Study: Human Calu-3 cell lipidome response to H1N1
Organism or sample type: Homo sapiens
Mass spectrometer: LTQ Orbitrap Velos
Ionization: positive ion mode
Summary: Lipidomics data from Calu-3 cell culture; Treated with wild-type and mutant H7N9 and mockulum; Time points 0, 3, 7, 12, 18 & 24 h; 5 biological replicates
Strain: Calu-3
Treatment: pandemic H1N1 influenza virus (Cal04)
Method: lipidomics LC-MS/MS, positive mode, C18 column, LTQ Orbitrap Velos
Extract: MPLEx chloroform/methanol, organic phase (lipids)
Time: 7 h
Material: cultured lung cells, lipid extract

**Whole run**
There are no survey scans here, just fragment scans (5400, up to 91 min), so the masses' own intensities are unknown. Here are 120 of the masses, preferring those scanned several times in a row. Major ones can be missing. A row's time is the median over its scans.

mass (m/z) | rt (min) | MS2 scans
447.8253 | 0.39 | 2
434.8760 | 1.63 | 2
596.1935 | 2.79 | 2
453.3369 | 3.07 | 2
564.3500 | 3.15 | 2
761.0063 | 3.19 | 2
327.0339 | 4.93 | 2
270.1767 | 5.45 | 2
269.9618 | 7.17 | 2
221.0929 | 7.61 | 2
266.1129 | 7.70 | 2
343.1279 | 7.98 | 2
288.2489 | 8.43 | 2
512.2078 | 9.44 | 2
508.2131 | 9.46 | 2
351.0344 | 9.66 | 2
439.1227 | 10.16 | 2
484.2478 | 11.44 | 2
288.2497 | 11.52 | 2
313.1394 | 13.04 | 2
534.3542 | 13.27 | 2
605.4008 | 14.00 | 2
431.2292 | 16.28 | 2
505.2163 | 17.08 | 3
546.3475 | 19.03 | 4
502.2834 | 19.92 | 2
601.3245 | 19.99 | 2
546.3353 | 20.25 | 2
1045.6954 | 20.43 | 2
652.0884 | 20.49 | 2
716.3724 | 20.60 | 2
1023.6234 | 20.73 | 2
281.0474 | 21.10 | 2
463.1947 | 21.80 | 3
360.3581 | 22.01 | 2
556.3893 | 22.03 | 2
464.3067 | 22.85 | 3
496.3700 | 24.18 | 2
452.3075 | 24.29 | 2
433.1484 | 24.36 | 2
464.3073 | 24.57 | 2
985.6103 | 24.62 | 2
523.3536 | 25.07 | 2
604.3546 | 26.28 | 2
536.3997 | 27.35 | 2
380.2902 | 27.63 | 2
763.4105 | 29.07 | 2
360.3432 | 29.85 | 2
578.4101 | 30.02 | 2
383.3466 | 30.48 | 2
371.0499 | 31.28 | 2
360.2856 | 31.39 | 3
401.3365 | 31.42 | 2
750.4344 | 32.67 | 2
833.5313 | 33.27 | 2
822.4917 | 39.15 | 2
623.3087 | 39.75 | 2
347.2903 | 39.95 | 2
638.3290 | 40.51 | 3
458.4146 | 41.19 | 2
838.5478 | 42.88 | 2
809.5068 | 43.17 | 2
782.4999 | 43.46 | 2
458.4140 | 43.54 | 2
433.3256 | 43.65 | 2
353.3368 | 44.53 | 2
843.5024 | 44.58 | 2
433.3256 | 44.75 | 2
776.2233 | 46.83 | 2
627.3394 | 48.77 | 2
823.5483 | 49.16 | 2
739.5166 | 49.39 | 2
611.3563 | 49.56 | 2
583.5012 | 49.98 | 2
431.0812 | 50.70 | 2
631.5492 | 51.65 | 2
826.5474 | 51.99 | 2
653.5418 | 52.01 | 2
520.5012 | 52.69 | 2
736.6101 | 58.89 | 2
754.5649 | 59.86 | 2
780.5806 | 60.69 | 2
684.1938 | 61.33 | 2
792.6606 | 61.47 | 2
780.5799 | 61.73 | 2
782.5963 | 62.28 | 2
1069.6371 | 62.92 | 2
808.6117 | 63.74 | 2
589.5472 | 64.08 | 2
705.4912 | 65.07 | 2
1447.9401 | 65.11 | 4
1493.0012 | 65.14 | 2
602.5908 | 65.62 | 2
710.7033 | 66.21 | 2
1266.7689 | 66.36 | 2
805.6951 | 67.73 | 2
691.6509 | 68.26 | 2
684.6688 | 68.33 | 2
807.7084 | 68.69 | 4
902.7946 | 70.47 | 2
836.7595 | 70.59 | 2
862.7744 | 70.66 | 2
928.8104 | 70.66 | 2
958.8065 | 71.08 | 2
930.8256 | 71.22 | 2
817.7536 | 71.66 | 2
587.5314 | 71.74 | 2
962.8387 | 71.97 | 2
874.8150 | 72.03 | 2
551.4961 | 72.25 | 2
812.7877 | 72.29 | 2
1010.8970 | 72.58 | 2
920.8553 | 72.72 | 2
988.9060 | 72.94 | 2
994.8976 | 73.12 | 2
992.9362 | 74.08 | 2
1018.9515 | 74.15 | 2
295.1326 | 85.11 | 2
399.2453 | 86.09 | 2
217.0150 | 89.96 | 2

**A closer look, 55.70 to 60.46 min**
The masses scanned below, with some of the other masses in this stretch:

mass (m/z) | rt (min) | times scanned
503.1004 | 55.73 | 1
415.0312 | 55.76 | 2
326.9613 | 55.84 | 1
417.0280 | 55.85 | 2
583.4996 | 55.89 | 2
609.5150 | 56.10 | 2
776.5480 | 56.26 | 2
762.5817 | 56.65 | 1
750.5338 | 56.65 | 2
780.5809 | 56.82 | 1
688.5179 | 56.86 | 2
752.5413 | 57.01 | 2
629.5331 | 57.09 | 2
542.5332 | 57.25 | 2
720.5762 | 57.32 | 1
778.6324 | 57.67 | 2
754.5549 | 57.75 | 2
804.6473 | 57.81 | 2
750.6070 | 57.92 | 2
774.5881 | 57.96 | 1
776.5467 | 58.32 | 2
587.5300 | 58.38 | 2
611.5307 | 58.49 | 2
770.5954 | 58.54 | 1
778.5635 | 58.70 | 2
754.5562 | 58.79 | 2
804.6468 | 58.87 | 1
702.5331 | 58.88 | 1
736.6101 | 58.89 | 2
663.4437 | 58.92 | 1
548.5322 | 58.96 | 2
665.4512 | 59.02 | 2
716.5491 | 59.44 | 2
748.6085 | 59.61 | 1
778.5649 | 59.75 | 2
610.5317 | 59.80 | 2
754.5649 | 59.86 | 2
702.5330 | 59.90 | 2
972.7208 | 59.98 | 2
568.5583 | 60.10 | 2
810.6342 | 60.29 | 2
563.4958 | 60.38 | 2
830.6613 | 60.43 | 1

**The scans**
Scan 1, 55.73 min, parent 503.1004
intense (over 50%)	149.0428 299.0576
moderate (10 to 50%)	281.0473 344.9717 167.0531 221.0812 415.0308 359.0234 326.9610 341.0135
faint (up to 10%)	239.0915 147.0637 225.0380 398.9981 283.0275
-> Reads as siloxane background ion.

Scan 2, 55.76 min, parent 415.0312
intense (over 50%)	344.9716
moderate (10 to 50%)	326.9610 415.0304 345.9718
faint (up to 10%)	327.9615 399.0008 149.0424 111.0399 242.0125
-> Reads as inorganic or metal-containing ion.

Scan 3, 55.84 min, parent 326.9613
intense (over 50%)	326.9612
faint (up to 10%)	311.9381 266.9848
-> Reads as inorganic or metal-containing ion. A better scan would help confirm this.

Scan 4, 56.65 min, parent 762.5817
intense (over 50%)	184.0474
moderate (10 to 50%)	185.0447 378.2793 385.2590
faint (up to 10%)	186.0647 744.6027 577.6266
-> Best ion formula, uncertain: C42H83NO8P+. The selected precursor is its M+2 isotope peak.

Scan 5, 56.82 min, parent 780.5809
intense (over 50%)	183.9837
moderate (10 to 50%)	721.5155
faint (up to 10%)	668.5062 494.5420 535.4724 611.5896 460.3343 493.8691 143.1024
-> Best ion formula, uncertain: C45H81NO7P+. The selected precursor is its M+2 isotope peak.

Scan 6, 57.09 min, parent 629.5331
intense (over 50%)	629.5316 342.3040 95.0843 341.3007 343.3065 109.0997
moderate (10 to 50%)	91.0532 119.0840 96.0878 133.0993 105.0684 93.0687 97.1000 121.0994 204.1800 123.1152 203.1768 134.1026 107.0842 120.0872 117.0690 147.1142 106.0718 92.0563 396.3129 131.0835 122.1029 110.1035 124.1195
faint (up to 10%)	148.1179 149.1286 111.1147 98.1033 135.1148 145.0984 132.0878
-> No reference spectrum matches. Formula: undetermined. Fragments with one fitting formula: 149.1286 C6H17N2O2+, 117.0690 C9H9+.

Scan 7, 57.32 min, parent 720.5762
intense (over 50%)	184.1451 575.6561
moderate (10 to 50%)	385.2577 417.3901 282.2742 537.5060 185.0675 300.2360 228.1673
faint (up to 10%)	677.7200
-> Best ion formula, uncertain: C43H78NO7+. A better scan would help confirm this.
Fragment ions: m/z 537.5060 C38H65O+ | m/z 385.2577 C21H37O6+ | m/z 185.0675 C8H11NO4+•

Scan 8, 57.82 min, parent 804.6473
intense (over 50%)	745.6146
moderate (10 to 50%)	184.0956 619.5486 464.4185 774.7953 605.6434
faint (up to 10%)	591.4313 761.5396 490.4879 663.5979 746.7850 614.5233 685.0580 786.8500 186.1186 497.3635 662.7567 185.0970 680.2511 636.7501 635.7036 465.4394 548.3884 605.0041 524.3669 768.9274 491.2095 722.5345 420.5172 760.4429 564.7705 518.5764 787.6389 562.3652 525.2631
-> Best ion formula, uncertain: C45H91NO8P+.
Fragment ions: m/z 745.6146 C43H86O7P+ (loss of C2H5NO)

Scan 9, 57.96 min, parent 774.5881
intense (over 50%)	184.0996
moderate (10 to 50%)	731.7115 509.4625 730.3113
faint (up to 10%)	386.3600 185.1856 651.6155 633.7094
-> Best ion formula, uncertain: C46H80NO8+. A better scan would help confirm this. Some main peaks are unassigned, so the spectrum may be mixed.

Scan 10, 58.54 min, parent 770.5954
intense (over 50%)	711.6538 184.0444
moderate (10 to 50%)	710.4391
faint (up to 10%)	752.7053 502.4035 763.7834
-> Best ion formula, uncertain: C42H84NNaO7P+. The selected precursor is its M+2 isotope peak.

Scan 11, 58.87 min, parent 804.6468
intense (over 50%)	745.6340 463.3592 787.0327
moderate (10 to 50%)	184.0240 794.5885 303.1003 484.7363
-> Best ion formula, uncertain: C45H91NO8P+. A better scan would help confirm this.

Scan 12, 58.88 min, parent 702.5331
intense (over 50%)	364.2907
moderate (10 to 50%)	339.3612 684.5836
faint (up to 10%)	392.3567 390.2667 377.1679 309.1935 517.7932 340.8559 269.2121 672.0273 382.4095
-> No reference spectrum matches. Formula candidates: C39H78NO5P2+, score 0.10.

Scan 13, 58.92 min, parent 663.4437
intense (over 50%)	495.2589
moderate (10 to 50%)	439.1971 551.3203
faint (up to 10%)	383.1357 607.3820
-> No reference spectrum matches. Formula candidates: C38H63O9+, score 0.15.

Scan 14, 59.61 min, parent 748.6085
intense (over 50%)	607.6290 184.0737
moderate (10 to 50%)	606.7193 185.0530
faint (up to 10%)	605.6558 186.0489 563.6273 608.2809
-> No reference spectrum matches. Formula candidates: C45H82NO7+, score 0.38.

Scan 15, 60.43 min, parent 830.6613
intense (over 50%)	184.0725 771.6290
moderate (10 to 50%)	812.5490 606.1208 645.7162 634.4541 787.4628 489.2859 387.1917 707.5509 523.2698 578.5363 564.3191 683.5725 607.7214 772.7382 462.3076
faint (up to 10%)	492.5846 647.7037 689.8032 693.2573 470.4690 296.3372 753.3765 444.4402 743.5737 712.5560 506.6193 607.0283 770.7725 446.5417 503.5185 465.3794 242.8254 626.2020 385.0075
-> phosphatidylcholine; PC 39:1; C47H92NO8P; [M+H]+.
Fragment ions: m/z 771.6290 C45H88O7P+ (loss of C2H5NO) | m/z 683.5725 C41H80O5P+ | m/z 647.7037 C45H91O+ | m/z 503.5185 C35H67O+ | m/z 489.2859 C24H44NO7P+• | m/z 444.4402 C27H58NO3+ | m/z 387.1917 C19H32O6P+ | m/z 184.0725 C5H15NO4P+

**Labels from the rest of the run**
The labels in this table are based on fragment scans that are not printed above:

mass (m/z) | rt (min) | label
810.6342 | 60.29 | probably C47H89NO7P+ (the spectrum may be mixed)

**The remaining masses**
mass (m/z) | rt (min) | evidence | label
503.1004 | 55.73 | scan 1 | probably a siloxane background ion
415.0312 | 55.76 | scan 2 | probably an inorganic or metal-containing ion
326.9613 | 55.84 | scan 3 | probably an inorganic or metal-containing ion
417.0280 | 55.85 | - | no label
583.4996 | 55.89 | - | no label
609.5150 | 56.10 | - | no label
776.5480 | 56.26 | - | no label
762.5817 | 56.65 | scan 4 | perhaps an isotope peak of C42H83NO8P+
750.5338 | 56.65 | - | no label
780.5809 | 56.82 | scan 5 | perhaps an isotope peak of C45H81NO7P+
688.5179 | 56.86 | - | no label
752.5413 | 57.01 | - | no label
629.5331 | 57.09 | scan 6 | no label
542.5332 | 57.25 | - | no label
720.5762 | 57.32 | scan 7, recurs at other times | tentatively C43H78NO7+ (perhaps background, or a peak's tail)
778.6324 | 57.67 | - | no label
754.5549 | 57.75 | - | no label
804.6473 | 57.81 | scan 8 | tentatively C45H91NO8P+
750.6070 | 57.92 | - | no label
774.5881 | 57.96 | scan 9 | tentatively C46H80NO8+ (the spectrum may be mixed)
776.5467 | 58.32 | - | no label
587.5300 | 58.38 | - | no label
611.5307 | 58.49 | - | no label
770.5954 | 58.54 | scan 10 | perhaps an isotope peak of C42H84NNaO7P+
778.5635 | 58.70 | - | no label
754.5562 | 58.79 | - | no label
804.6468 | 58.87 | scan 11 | tentatively C45H91NO8P+
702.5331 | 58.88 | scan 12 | no label
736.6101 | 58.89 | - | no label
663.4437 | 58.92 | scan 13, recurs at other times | no label (perhaps background, or a peak's tail)
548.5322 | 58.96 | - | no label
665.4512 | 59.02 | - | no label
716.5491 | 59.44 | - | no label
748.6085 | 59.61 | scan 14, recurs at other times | no label (perhaps background, or a peak's tail)
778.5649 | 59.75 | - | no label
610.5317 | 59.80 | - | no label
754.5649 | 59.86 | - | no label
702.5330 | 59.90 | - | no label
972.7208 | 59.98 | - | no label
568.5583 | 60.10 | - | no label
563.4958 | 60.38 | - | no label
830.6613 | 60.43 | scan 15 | PC 39:1, C47H92NO8P [M+H]+